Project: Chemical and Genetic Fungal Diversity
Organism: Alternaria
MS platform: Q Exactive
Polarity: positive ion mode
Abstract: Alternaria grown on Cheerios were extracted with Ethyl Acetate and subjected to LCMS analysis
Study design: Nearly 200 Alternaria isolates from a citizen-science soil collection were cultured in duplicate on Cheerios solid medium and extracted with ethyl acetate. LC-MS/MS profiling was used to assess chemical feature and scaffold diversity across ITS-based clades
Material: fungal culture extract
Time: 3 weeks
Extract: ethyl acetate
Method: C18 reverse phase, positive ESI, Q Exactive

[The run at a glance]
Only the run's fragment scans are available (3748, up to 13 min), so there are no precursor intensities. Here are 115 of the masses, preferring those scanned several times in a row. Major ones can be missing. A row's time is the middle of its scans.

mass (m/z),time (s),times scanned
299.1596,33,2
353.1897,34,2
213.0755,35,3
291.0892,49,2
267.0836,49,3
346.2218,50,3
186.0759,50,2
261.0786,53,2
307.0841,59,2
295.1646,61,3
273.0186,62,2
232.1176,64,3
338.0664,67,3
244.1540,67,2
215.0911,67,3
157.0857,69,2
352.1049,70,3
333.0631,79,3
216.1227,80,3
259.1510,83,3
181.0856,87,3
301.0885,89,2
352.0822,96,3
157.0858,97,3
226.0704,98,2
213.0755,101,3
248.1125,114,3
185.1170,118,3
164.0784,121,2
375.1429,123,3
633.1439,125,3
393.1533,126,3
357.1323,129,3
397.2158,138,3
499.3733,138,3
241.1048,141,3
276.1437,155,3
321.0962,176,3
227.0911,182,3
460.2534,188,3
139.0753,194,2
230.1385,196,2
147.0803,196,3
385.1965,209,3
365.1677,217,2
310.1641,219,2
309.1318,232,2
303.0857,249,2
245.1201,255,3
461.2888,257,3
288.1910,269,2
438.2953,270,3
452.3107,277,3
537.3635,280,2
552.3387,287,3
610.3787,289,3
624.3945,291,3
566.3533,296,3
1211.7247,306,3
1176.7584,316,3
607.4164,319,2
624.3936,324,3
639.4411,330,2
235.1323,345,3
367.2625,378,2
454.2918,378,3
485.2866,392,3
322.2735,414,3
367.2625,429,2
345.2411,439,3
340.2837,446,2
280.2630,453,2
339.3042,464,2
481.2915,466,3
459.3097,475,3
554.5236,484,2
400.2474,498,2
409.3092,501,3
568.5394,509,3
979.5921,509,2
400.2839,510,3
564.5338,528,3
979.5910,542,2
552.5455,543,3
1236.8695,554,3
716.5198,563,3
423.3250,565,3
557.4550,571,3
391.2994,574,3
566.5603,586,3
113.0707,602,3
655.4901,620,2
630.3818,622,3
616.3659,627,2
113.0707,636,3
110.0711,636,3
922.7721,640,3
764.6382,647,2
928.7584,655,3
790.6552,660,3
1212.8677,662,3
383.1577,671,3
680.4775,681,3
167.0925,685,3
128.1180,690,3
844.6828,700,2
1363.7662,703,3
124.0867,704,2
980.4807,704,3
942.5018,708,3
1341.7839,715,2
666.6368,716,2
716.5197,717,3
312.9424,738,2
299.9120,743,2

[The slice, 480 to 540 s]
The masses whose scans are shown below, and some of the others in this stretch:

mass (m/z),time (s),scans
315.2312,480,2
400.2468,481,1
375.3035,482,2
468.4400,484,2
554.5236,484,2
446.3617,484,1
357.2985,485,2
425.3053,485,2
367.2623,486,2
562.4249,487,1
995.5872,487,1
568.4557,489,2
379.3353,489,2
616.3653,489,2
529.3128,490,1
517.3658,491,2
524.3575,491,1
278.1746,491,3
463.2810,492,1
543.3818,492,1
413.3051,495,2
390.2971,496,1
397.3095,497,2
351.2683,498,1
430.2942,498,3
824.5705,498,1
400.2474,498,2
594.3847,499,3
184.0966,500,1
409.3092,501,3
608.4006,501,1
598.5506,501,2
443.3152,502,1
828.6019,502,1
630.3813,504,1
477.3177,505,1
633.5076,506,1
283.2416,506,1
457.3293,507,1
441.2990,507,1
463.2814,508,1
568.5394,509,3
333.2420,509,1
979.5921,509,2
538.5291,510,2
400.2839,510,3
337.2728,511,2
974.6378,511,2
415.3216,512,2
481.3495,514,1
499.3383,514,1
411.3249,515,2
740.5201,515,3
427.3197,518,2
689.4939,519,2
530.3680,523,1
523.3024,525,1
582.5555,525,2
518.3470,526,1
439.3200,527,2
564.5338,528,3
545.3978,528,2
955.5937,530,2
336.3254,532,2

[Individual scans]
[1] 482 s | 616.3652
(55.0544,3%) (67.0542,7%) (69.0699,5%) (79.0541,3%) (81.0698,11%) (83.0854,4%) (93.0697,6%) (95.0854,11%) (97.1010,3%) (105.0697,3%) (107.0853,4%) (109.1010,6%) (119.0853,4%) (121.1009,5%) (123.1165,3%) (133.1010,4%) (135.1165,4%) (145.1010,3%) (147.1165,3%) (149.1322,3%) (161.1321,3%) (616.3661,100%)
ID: Likely formula C30H51N5O7 ([M+Na]+, ion C30H51N5NaO7+). (p = 0.86). Class: Peptidomimetics. Another ion of the same compound would help confirm this.
Fragment ions: m/z 616.3661 C30H51N5NaO7+ (precursor); m/z 161.1321 C12H17+; m/z 149.1322 C11H17+; m/z 147.1165 C11H15+; m/z 145.1010 C11H13+; m/z 135.1165 C10H15+; m/z 133.1010 C10H13+; m/z 123.1165 C9H15+; m/z 121.1009 C9H13+; m/z 119.0853 C9H11+; m/z 109.1010 C8H13+; m/z 107.0853 C8H11+; m/z 105.0697 C8H9+; m/z 97.1010 C7H13+; m/z 95.0854 C7H11+; m/z 93.0697 C7H9+; m/z 83.0854 C6H11+; m/z 81.0698 C6H9+; m/z 79.0541 C6H7+; m/z 69.0699 C5H9+; m/z 67.0542 C5H7+; m/z 55.0544 C4H7+

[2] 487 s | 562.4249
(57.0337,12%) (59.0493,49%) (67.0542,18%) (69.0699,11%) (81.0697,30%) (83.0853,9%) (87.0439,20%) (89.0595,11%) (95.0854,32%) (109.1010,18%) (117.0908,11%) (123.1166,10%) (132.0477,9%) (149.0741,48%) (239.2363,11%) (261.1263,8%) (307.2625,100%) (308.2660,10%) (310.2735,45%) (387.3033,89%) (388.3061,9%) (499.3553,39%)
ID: Candidate ion formulas, none certain: C37H56NO3+ 0.59. Under C37H56NO3+: assigned product ions: 499.3553 C35H47O2+, 387.3033 C29H39+, 310.2735 C19H36NO2+, 307.2625 C20H35O2+, 261.1263 C19H17O+, 239.2363 C16H31O+, 123.1166 C9H15+, 117.0908 C6H13O2+, 109.1010 C8H13+, 95.0854 C7H11+, 87.0439 C4H7O2+, 83.0853 C6H11+, 81.0697 C6H9+, 69.0699 C5H9+, 67.0542 C5H7+, 59.0493 C3H7O+, 57.0337 C3H5O+.

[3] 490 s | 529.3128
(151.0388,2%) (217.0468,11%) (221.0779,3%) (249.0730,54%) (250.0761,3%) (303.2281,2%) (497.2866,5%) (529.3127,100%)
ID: Likely formula C29H46O7 ([M+Na]+, ion C29H46NaO7+). (p = 0.97).
Fragment ions: m/z 529.3127 C29H46NaO7+ (precursor); m/z 497.2866 C28H42NaO6+ loss of CH4O; m/z 249.0730 C11H14NaO5+; m/z 221.0779 C10H14NaO4+; m/z 217.0468 C10H10NaO4+; m/z 151.0388 C8H7O3+

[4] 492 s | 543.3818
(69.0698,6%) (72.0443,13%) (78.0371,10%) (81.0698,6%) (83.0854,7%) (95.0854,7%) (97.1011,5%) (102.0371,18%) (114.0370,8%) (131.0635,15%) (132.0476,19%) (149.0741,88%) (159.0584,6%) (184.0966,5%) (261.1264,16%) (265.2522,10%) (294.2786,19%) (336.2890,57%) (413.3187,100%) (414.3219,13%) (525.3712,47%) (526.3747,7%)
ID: Likely formula C29H54N2O5S ([M+H]+, ion C29H55N2O5S+). (p = 0.93).
Structure candidates for C29H54N2O5S [M+H]+, most likely first: CCCCCCCCC=CCCCCCCCC(=O)SCCNC(=O)CCNC(=O)C(O)C(C)(C)CO (in silico): 0.11; not listed: 0.89
Fragment ions: m/z 525.3712 C29H53N2O4S+ loss of H2O; m/z 413.3187 C23H45N2O2S+ loss of C6H10O3; m/z 336.2890 C21H38NO2+; m/z 294.2786 C19H36NO+; m/z 265.2522 C18H33O+; m/z 184.0966 C9H14NO3+; m/z 159.0584 C6H11N2OS+; m/z 149.0741 C5H13N2OS+; m/z 132.0476 C5H10NOS+; m/z 131.0635 C5H11N2S+; m/z 114.0370 C5H8NS+; m/z 102.0371 C4H8NS+; m/z 97.1011 C7H13+; m/z 95.0854 C7H11+; m/z 83.0854 C6H11+; m/z 81.0698 C6H9+; m/z 78.0371 C2H8NS+; m/z 72.0443 C3H6NO+; m/z 69.0698 C5H9+

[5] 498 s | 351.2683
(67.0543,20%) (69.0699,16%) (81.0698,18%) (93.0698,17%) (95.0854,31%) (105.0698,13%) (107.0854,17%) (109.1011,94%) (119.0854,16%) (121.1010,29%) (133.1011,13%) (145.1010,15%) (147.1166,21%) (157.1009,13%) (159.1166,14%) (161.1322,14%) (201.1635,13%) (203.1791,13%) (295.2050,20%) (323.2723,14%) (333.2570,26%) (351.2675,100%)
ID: Composition C25H35O+; not identified further. (p = 1.00). Class: Prenol lipids.
Fragment ions: m/z 351.2675 C25H35O+ (precursor); m/z 333.2570 C25H33+ loss of H2O; m/z 323.2723 C24H35+ loss of CO; m/z 295.2050 C21H27O+ loss of C4H8; m/z 203.1791 C15H23+ loss of C10H12O; m/z 201.1635 C15H21+ loss of C10H14O; m/z 161.1322 C12H17+ loss of C13H18O; m/z 159.1166 C12H15+ loss of C13H20O; m/z 157.1009 C12H13+ loss of C13H22O; m/z 147.1166 C11H15+; m/z 145.1010 C11H13+; m/z 133.1011 C10H13+; m/z 121.1010 C9H13+; m/z 119.0854 C9H11+; m/z 109.1011 C8H13+; m/z 107.0854 C8H11+; m/z 105.0698 C8H9+; m/z 95.0854 C7H11+; m/z 93.0698 C7H9+; m/z 81.0698 C6H9+; m/z 69.0699 C5H9+; m/z 67.0543 C5H7+

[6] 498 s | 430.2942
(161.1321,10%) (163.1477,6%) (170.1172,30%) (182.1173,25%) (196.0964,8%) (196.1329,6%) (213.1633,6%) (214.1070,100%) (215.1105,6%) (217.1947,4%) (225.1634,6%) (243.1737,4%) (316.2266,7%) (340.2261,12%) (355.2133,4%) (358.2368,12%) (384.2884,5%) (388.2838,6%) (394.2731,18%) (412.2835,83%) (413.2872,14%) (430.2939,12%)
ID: C26H39NO4, [M+H]+, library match (level 2). SMILES CCC(C)c1c(O)c(C(=O)C2C3C(C)CC(C)CC3C=CC2C2(C)OC2C)c(O)n1C Isomers are not excluded.
Fragment ions: m/z 430.2939 C26H40NO4+ (precursor); m/z 412.2835 C26H38NO3+ loss of H2O; m/z 394.2731 C26H36NO2+ loss of 2 H2O; m/z 388.2838 C24H38NO3+ loss of C2H2O; m/z 384.2884 C25H38NO2+ loss of CH2O2; m/z 358.2368 C22H32NO3+ (*C1C=CC2CC(C)CC(C)C2C1C(=O)c1c(O)c(C(C)CC)n(C)c1O); m/z 340.2261 C22H30NO2+ loss of C4H10O2; m/z 316.2266 C20H30NO2+ loss of C6H10O2; m/z 243.1737 C17H23O+ loss of C9H17NO3; m/z 225.1634 C17H21+; m/z 217.1947 C16H25+; m/z 214.1070 C10H16NO4+; m/z 213.1633 C16H21+; m/z 196.1329 C11H18NO2+; m/z 196.0964 C10H14NO3+ (*C(=O)c1c(O)c(C(C)CC)n(C)c1O); m/z 182.1173 C10H16NO2+; m/z 170.1172 C9H16NO2+ (*c1c(O)c(C(C)CC)n(C)c1O); m/z 163.1477 C12H19+; m/z 161.1321 C12H17+

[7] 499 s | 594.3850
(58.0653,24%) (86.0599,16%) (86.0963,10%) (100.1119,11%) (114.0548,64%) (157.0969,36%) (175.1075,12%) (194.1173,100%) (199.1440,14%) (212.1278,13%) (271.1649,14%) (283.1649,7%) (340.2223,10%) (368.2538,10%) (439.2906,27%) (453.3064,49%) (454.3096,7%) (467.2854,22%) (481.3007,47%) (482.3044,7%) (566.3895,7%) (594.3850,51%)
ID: Likely formula C30H51N5O7 ([M+H]+, ion C30H52N5O7+). (p = 0.99). Class: Peptidomimetics.
Structure candidates for C30H51N5O7 [M+H]+, most likely first: Destruxin B, CCC(C)C1N=C(O)C2CCCN2C(=O)C(CC(C)C)OC(=O)CCN=C(O)C(C)N(C)C(=O)C(C(C)C)N(C)C1=O: 0.10; Bursaphelocide-B, CCC(C)C1N=C(O)C2CCCN2C(=O)C(C(C)CC)OC(=O)CCN=C(O)C(C)N(C)C(=O)C(C(C)C)N(C)C1=O: 0.05; not listed: 0.85
Fragment ions: m/z 594.3850 C30H52N5O7+ (precursor); m/z 566.3895 C29H52N5O6+ loss of CO; m/z 481.3007 C24H41N4O6+ loss of C6H11NO; m/z 467.2854 C23H39N4O6+ loss of C7H13NO; m/z 453.3064 C23H41N4O5+ loss of C7H11NO2; m/z 439.2906 C22H39N4O5+ loss of C8H13NO2; m/z 368.2538 C19H34N3O4+; m/z 340.2223 C17H30N3O4+; m/z 283.1649 C14H23N2O4+; m/z 271.1649 C13H23N2O4+; m/z 212.1278 C11H18NO3+; m/z 199.1440 C10H19N2O2+; m/z 194.1173 C11H16NO2+; m/z 175.1075 C7H15N2O3+; m/z 157.0969 C7H13N2O2+; m/z 114.0548 C5H8NO2+; m/z 100.1119 C6H14N+; m/z 86.0963 C5H12N+; m/z 86.0599 C4H8NO+; m/z 58.0653 C3H8N+

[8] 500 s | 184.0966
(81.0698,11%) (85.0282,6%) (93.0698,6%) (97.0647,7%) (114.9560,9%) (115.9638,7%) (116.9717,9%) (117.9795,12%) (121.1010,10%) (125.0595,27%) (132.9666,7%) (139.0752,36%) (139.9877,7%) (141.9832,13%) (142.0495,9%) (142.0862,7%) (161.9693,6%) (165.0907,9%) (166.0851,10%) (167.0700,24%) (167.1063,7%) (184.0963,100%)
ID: Composition C9H14NO3+; not identified further. (p = 0.99).
Fragment ions: m/z 184.0963 C9H14NO3+ (precursor); m/z 167.0700 C9H11O3+ loss of NH3; m/z 166.0851 C9H12NO2+ loss of H2O; m/z 142.0862 C7H12NO2+ loss of C2H2O; m/z 142.0495 C6H8NO3+ loss of C3H6; m/z 139.0752 C8H11O2+ loss of CH3NO; m/z 125.0595 C7H9O2+ loss of C2H5NO; m/z 97.0647 C6H9O+ loss of C3H5NO2; m/z 93.0698 C7H9+ loss of C2H5NO3; m/z 85.0282 C4H5O2+ loss of C5H9NO; m/z 81.0698 C6H9+ loss of C3H5NO3

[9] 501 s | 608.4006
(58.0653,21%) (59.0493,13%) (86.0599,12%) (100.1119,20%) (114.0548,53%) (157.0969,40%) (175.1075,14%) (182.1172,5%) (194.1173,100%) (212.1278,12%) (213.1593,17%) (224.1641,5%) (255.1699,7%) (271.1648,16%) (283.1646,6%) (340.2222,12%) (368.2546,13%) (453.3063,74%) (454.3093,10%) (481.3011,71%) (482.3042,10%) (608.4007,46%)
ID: Likely formula C31H53N5O7 ([M+H]+, ion C31H54N5O7+). (p = 1.00). Class: Peptidomimetics.
Structure candidates for C31H53N5O7 [M+H]+, most likely first: CCC(C)C1NC(=O)C2CCCN2C(=O)C(C(C)CC)OC(=O)CCNC(=O)C(C)N(C)C(=O)C(C(C)CC)N(C)C1=O: 0.07; CCC(C)C1N=C(O)C2CCCN2C(=O)C(CC(C)C)OC(=O)CCN=C(O)C(C)N(C)C(=O)C(C(C)CC)N(C)C1=O: 0.06; not listed: 0.87
Fragment ions: m/z 608.4007 C31H54N5O7+ (precursor); m/z 481.3011 C24H41N4O6+ loss of C7H13NO; m/z 453.3063 C23H41N4O5+ loss of C8H13NO2; m/z 368.2546 C19H34N3O4+; m/z 340.2222 C17H30N3O4+; m/z 283.1646 C14H23N2O4+; m/z 271.1648 C13H23N2O4+; m/z 255.1699 C13H23N2O3+; m/z 224.1641 C13H22NO2+; m/z 213.1593 C11H21N2O2+; m/z 212.1278 C11H18NO3+; m/z 194.1173 C11H16NO2+; m/z 182.1172 C10H16NO2+; m/z 175.1075 C7H15N2O3+; m/z 157.0969 C7H13N2O2+; m/z 114.0548 C5H8NO2+; m/z 100.1119 C6H14N+; m/z 86.0599 C4H8NO+; m/z 59.0493 C3H7O+; m/z 58.0653 C3H8N+

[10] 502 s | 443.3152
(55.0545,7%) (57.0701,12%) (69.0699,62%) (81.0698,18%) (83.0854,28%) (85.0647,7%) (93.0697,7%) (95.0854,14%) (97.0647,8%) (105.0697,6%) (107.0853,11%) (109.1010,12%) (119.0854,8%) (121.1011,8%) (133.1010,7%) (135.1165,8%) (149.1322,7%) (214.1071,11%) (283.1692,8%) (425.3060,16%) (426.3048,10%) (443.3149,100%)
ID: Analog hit: Ergosterol peroxide | CC(C)C(C)C=CC(C)C1CCC2C1(C)CCC1C23C=CC2(CC(O)CCC12C)OO3 | [M+H]+ | delta +13.9793 | +O -H2. Ion C28H43O4+, neutral C28H42O4. The link is tentative.
Fragment ions: m/z 443.3149 C28H43O4+ (precursor); m/z 283.1692 C19H23O2+ loss of C9H20O2; m/z 149.1322 C11H17+; m/z 135.1165 C10H15+; m/z 133.1010 C10H13+; m/z 121.1011 C9H13+; m/z 119.0854 C9H11+; m/z 109.1010 C8H13+; m/z 107.0853 C8H11+; m/z 105.0697 C8H9+; m/z 97.0647 C6H9O+; m/z 95.0854 C7H11+; m/z 93.0697 C7H9+; m/z 83.0854 C6H11+; m/z 81.0698 C6H9+; m/z 69.0699 C5H9+; m/z 57.0701 C4H9+; m/z 55.0545 C4H7+

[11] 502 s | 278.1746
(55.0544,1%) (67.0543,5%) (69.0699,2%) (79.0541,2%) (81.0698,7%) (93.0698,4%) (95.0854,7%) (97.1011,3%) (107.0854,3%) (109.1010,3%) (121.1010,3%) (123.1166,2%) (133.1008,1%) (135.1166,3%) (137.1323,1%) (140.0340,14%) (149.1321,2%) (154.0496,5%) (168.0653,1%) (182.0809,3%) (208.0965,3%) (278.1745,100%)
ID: Likely formula C16H23NO3 ([M+H]+, ion C16H24NO3+). (p = 0.88).
Structure candidates for C16H23NO3 [M+H]+, most likely first: Cordypyridone B, C=CC1(C)CC(C)CC(C)C1c1c(O)ccn(O)c1=O: 0.33; CC1CC(C)C2c3c(ccn(O)c3=O)OC(C)C2(C)C1: 0.16; C=CCC1CC(C)CC(C)C1c1c(O)ccn(O)c1=O: 0.12; Hypocrellutin A, CC1CC(C)C2c3c(ccn(O)c3=O)OC(C)(C1)C2C: 0.10; not listed: 0.29
Fragment ions: m/z 278.1745 C16H24NO3+ (precursor); m/z 208.0965 C11H14NO3+ loss of C5H10; m/z 182.0809 C9H12NO3+ loss of C7H12; m/z 168.0653 C8H10NO3+ loss of C8H14; m/z 154.0496 C7H8NO3+ loss of C9H16; m/z 149.1321 C11H17+ loss of C5H7NO3; m/z 140.0340 C6H6NO3+ loss of C10H18; m/z 137.1323 C10H17+ loss of C6H7NO3; m/z 135.1166 C10H15+ loss of C6H9NO3; m/z 133.1008 C10H13+ loss of C6H11NO3; m/z 123.1166 C9H15+ loss of C7H9NO3; m/z 121.1010 C9H13+ loss of C7H11NO3; m/z 109.1010 C8H13+ loss of C8H11NO3; m/z 107.0854 C8H11+ loss of C8H13NO3; m/z 97.1011 C7H13+ loss of C9H11NO3; m/z 95.0854 C7H11+ loss of C9H13NO3; m/z 93.0698 C7H9+ loss of C9H15NO3; m/z 81.0698 C6H9+ loss of C10H15NO3; m/z 79.0541 C6H7+ loss of C10H17NO3; m/z 69.0699 C5H9+; m/z 67.0543 C5H7+; m/z 55.0544 C4H7+

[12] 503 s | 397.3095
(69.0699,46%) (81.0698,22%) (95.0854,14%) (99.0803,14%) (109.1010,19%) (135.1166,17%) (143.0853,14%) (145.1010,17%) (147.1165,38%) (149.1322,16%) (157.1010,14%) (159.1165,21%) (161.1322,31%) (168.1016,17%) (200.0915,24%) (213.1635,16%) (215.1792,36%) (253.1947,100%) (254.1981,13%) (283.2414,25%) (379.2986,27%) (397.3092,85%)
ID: Composition C27H41O2+; not identified further. (p = 1.00).
Fragment ions: m/z 397.3092 C27H41O2+ (precursor); m/z 379.2986 C27H39O+ loss of H2O; m/z 283.2414 C21H31+ loss of C6H10O2; m/z 253.1947 C19H25+ loss of C8H16O2; m/z 215.1792 C16H23+ loss of C11H18O2; m/z 213.1635 C16H21+ loss of C11H20O2; m/z 161.1322 C12H17+; m/z 159.1165 C12H15+; m/z 157.1010 C12H13+; m/z 149.1322 C11H17+; m/z 147.1165 C11H15+; m/z 145.1010 C11H13+; m/z 143.0853 C11H11+; m/z 135.1166 C10H15+; m/z 109.1010 C8H13+; m/z 99.0803 C6H11O+; m/z 95.0854 C7H11+; m/z 81.0698 C6H9+; m/z 69.0699 C5H9+

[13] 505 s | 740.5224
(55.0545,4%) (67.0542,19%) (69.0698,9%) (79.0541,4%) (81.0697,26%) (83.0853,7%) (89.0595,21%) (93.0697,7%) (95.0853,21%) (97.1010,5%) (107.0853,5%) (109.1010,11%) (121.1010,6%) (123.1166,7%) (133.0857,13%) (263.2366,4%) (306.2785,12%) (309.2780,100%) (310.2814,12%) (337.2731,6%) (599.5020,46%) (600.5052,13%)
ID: Lipid: PE 36:4 (C41H74NO8P, [M+H]+). Sum composition; the individual chains are not resolved.
Fragment ions: m/z 599.5020 C39H67O4+ loss of C2H8NO4P; m/z 337.2731 C21H37O3+; m/z 309.2780 C20H37O2+; m/z 306.2785 C20H36NO+; m/z 263.2366 C18H31O+; m/z 123.1166 C9H15+; m/z 121.1010 C9H13+; m/z 109.1010 C8H13+; m/z 107.0853 C8H11+; m/z 97.1010 C7H13+; m/z 95.0853 C7H11+; m/z 93.0697 C7H9+; m/z 83.0853 C6H11+; m/z 81.0697 C6H9+; m/z 79.0541 C6H7+; m/z 69.0698 C5H9+; m/z 67.0542 C5H7+; m/z 55.0545 C4H7+

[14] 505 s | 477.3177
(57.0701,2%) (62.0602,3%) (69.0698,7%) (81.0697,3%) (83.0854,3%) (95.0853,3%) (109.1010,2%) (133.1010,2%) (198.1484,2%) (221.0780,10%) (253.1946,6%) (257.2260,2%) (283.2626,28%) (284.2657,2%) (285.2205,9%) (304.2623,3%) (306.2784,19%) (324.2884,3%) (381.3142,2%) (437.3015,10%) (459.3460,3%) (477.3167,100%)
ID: By mass alone: 133.1010 C10H13+, 109.1010 C8H13+, 95.0853 C7H11+, 83.0854 C6H11+, 81.0697 C6H9+, 69.0698 C5H9+, 62.0602 C2H8NO+, 57.0701 C4H9+.

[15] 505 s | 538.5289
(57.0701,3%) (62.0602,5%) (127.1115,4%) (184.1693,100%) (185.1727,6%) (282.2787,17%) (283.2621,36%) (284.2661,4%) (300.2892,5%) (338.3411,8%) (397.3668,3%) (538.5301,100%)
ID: Likely formula C33H67N3O2 ([M+H]+, ion C33H68N3O2+). (p = 0.93). Class: Fatty Acyls.
Structure candidates for C33H67N3O2 [M+H]+, most likely first: CCCCCCCCCCCCCCCCCC(=O)NCCCCNCCCNC(=O)CCCCCCC (in silico): 0.18; not listed: 0.82
Fragment ions: m/z 538.5301 C33H68N3O2+ (precursor); m/z 338.3411 C22H44NO+; m/z 300.2892 C18H38NO2+; m/z 283.2621 C18H35O2+; m/z 282.2787 C18H36NO+; m/z 184.1693 C11H22NO+; m/z 127.1115 C8H15O+; m/z 62.0602 C2H8NO+

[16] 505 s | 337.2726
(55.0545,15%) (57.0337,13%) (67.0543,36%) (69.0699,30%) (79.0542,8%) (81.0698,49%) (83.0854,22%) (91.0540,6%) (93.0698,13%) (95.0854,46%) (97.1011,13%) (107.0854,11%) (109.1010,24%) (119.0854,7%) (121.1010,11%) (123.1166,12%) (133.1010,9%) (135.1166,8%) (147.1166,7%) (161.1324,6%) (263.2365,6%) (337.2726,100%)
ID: Composition C21H37O3+; not identified further. (p = 1.00).
Fragment ions: m/z 337.2726 C21H37O3+ (precursor); m/z 263.2365 C18H31O+ loss of C3H6O2; m/z 161.1324 C12H17+ loss of C9H20O3; m/z 147.1166 C11H15+ loss of C10H22O3; m/z 135.1166 C10H15+; m/z 133.1010 C10H13+; m/z 123.1166 C9H15+; m/z 121.1010 C9H13+; m/z 119.0854 C9H11+; m/z 109.1010 C8H13+; m/z 107.0854 C8H11+; m/z 97.1011 C7H13+; m/z 95.0854 C7H11+; m/z 93.0698 C7H9+; m/z 91.0540 C7H7+; m/z 83.0854 C6H11+; m/z 81.0698 C6H9+; m/z 79.0542 C6H7+; m/z 69.0699 C5H9+; m/z 67.0543 C5H7+; m/z 57.0337 C3H5O+; m/z 55.0545 C4H7+

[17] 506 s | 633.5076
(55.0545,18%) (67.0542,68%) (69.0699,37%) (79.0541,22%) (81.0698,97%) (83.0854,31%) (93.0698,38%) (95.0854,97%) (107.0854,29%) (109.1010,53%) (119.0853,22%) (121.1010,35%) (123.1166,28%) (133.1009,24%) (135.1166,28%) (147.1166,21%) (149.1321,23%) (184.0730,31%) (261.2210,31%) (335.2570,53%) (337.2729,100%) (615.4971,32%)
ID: Formula C39H68O6 ([M+H]+), rings plus double bonds: 6. No structure assigned.
Fragment ions: m/z 615.4971 C39H67O5+ loss of H2O; m/z 337.2729 C21H37O3+; m/z 335.2570 C21H35O3+; m/z 261.2210 C18H29O+; m/z 149.1321 C11H17+; m/z 147.1166 C11H15+; m/z 135.1166 C10H15+; m/z 133.1009 C10H13+; m/z 123.1166 C9H15+; m/z 121.1010 C9H13+; m/z 119.0853 C9H11+; m/z 109.1010 C8H13+; m/z 107.0854 C8H11+; m/z 95.0854 C7H11+; m/z 93.0698 C7H9+; m/z 83.0854 C6H11+; m/z 81.0698 C6H9+; m/z 79.0541 C6H7+; m/z 69.0699 C5H9+; m/z 67.0542 C5H7+; m/z 55.0545 C4H7+

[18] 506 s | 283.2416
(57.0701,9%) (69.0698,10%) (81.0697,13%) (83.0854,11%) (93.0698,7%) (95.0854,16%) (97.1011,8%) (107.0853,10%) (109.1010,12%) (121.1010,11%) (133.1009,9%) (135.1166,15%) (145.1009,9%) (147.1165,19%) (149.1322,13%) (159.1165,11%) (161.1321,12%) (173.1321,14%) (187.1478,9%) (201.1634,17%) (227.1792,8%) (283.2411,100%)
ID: Composition C21H31+; not identified further. (p = 0.95).
Structure candidates for C21H34O2 [M+H-2H2O]+, most likely first: C=CC1CCC2C3C(O)CC4CC(O)CCC4(C)C3CCC12C: 0.10; C=CC1CCC2C3CCC4CC(O)CCC4(C)C3CC(O)C12C: 0.09; not listed: 0.81
Fragment ions: m/z 283.2411 C21H31+ (precursor); m/z 227.1792 C17H23+ loss of C4H8; m/z 201.1634 C15H21+ loss of C6H10; m/z 187.1478 C14H19+ loss of C7H12; m/z 173.1321 C13H17+ loss of C8H14; m/z 161.1321 C12H17+ loss of C9H14; m/z 159.1165 C12H15+ loss of C9H16; m/z 149.1322 C11H17+ loss of C10H14; m/z 147.1165 C11H15+ loss of C10H16; m/z 145.1009 C11H13+ loss of C10H18; m/z 135.1166 C10H15+ loss of C11H16; m/z 133.1009 C10H13+ loss of C11H18; m/z 121.1010 C9H13+ loss of C12H18; m/z 109.1010 C8H13+ loss of C13H18; m/z 107.0853 C8H11+ loss of C13H20; m/z 97.1011 C7H13+ loss of C14H18; m/z 95.0854 C7H11+ loss of C14H20; m/z 93.0698 C7H9+ loss of C14H22; m/z 83.0854 C6H11+; m/z 81.0697 C6H9+; m/z 69.0698 C5H9+; m/z 57.0701 C4H9+

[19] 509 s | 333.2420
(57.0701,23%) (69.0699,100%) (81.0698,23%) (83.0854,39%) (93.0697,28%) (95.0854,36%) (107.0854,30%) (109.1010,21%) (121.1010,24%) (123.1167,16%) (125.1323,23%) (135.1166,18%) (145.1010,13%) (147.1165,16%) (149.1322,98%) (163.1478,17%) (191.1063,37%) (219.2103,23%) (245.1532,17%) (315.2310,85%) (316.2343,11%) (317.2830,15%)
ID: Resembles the [M+H-H2O]+ spectrum of FA 20:3 (m/z 289.2526); the precursor differs by +CO2. That gives C21H33O3+. The scaffold is a hypothesis.
Fragment ions: m/z 315.2310 C21H31O2+ loss of H2O; m/z 245.1532 C16H21O2+ loss of C5H12O; m/z 191.1063 C12H15O2+ loss of C9H18O; m/z 163.1478 C12H19+ loss of C9H14O3; m/z 149.1322 C11H17+ loss of C10H16O3; m/z 147.1165 C11H15+ loss of C10H18O3; m/z 145.1010 C11H13+ loss of C10H20O3; m/z 135.1166 C10H15+ loss of C11H18O3; m/z 123.1167 C9H15+; m/z 121.1010 C9H13+; m/z 109.1010 C8H13+; m/z 107.0854 C8H11+; m/z 95.0854 C7H11+; m/z 93.0697 C7H9+; m/z 83.0854 C6H11+; m/z 81.0698 C6H9+; m/z 69.0699 C5H9+; m/z 57.0701 C4H9+

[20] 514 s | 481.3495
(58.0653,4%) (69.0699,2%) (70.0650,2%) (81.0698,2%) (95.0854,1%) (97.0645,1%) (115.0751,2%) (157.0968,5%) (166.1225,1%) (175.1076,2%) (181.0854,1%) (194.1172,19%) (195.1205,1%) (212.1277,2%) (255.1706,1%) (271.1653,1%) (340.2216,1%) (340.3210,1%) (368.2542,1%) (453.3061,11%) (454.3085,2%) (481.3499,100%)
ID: By mass alone: 166.1225 C10H16NO+, 157.0968 C7H13N2O2+, 115.0751 C6H11O2+, 97.0645 C6H9O+, 95.0854 C7H11+, 81.0698 C6H9+, 70.0650 C4H8N+, 69.0699 C5H9+, 58.0653 C3H8N+.

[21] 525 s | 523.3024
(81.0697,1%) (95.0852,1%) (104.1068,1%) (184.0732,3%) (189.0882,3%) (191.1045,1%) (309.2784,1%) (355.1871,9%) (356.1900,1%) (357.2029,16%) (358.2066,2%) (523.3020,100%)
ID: Likely formula C30H44O6 ([M+Na]+, ion C30H44NaO6+). (p = 0.96).
Fragment ions: m/z 523.3020 C30H44NaO6+ (precursor); m/z 357.2029 C20H30NaO4+ loss of C10H14O2; m/z 355.1871 C20H28NaO4+ loss of C10H16O2; m/z 191.1045 C10H16NaO2+; m/z 189.0882 C10H14NaO2+; m/z 81.0697 C6H9+

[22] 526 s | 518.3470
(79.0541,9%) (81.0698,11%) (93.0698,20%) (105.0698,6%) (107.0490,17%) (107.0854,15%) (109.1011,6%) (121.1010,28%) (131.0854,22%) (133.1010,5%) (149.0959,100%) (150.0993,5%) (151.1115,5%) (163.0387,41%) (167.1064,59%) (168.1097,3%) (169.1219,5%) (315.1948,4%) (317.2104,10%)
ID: Appears at about the same time as scan 21, and together they fit one molecule, C30H44O6, as [M+Na]+ there and [M+NH4]+ here. That would make the ion C30H48NO6+.
Fragment ions: m/z 317.2104 C20H29O3+; m/z 315.1948 C20H27O3+; m/z 169.1219 C10H17O2+; m/z 167.1064 C10H15O2+; m/z 163.0387 C9H7O3+; m/z 151.1115 C10H15O+; m/z 149.0959 C10H13O+; m/z 133.1010 C10H13+; m/z 131.0854 C10H11+; m/z 121.1010 C9H13+; m/z 109.1011 C8H13+; m/z 107.0854 C8H11+; m/z 107.0490 C7H7O+; m/z 105.0698 C8H9+; m/z 93.0698 C7H9+; m/z 81.0698 C6H9+; m/z 79.0541 C6H7+

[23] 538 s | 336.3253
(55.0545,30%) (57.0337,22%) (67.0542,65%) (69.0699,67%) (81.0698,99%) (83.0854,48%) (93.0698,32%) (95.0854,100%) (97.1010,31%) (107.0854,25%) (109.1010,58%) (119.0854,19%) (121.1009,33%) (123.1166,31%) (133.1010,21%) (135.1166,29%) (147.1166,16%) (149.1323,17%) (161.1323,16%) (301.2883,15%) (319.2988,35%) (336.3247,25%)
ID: Composition C22H42NO+; not identified further. (p = 0.99).
Fragment ions: m/z 336.3247 C22H42NO+ (precursor); m/z 319.2988 C22H39O+ loss of NH3; m/z 301.2883 C22H37+ loss of H2O + NH3; m/z 161.1323 C12H17+; m/z 149.1323 C11H17+ loss of C11H25NO; m/z 147.1166 C11H15+; m/z 135.1166 C10H15+; m/z 133.1010 C10H13+; m/z 123.1166 C9H15+; m/z 121.1009 C9H13+; m/z 119.0854 C9H11+; m/z 109.1010 C8H13+; m/z 107.0854 C8H11+; m/z 97.1010 C7H13+; m/z 95.0854 C7H11+; m/z 93.0698 C7H9+; m/z 83.0854 C6H11+; m/z 81.0698 C6H9+; m/z 69.0699 C5H9+; m/z 67.0542 C5H7+; m/z 57.0337 C3H5O+; m/z 55.0545 C4H7+

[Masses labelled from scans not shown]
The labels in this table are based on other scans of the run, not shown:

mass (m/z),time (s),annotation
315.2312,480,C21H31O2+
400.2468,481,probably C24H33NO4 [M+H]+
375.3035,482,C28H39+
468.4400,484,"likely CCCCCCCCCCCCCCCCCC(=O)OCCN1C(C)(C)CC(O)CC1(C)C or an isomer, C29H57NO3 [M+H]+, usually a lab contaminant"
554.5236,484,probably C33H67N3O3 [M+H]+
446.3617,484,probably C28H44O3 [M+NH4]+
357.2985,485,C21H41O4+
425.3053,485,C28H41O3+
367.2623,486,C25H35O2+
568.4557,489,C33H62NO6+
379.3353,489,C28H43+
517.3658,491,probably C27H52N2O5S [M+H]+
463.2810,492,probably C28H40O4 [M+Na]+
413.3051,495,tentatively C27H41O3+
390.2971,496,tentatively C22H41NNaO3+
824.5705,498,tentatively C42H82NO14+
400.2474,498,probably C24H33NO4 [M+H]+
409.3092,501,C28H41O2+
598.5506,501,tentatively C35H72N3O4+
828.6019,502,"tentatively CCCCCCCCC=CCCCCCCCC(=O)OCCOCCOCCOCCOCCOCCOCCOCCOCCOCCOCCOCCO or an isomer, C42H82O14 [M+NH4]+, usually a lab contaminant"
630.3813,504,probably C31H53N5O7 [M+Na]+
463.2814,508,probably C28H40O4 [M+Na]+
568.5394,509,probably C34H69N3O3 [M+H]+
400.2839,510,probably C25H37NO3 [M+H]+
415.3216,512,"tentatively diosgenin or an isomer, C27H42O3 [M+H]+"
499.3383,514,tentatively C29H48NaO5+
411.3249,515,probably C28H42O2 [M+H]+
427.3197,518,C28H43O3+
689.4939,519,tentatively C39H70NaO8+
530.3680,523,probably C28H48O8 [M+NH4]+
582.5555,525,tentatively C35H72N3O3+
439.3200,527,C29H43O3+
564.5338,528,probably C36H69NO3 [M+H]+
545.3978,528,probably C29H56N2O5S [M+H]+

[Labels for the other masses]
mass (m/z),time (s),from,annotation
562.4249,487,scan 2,not assigned
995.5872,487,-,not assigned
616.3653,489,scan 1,probably C30H51N5O7 [M+Na]+
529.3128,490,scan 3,probably C29H46O7 [M+Na]+
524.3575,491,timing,probably [M+NH4]+ of the molecule that gives 529.3128 (C29H46O7)
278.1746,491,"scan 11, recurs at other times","probably C16H23NO3 [M+H]+ (perhaps background, or a peak's tail)"
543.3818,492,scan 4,probably C29H54N2O5S [M+H]+
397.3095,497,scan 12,C27H41O2+
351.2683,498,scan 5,C25H35O+
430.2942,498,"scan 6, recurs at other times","putatively CCC(C)c1c(O)c(C(=O)C2C3C(C)CC(C)CC3C=CC2C2(C)OC2C)c(O)n1C, C26H39NO4 [M+H]+ (perhaps background, or a peak's tail)"
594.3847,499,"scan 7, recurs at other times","probably C30H51N5O7 [M+H]+ (perhaps background, or a peak's tail)"
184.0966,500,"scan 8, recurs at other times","C9H14NO3+ (perhaps background, or a peak's tail)"
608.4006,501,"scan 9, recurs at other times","probably C31H53N5O7 [M+H]+ (perhaps background, or a peak's tail)"
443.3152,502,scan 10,probably C28H42O4 [M+H]+
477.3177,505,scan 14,not assigned
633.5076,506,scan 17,probably C39H68O6 [M+H]+
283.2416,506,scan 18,C21H31+
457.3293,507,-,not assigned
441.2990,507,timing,probably [M+H]+ of the molecule that gives 463.2814 (C28H40O4)
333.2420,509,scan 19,C21H33O3+
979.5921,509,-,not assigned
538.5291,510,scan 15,probably C33H67N3O2 [M+H]+
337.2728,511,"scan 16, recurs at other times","C21H37O3+ (perhaps background, or a peak's tail)"
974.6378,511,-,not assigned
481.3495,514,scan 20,not assigned
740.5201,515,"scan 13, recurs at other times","PE 36:4, C41H74NO8P [M+H]+ (perhaps background, or a peak's tail)"
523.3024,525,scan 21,probably C30H44O6 [M+Na]+
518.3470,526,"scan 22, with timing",probably [M+NH4]+ of the molecule that gives 523.3024 (C30H44O6)
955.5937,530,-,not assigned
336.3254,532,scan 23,C22H42NO+

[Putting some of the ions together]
- At 490 s, 2 masses probably come from one molecule, C29H46O7: 529.3128 [M+Na]+ and 524.3575 [M+NH4]+.
- At 508 s, 2 masses probably come from one molecule, C28H40O4: 463.2814 [M+Na]+ and 441.2990 [M+H]+.
- At 525 s, 2 masses probably come from one molecule, C30H44O6: 523.3024 [M+Na]+ and 518.3470 [M+NH4]+.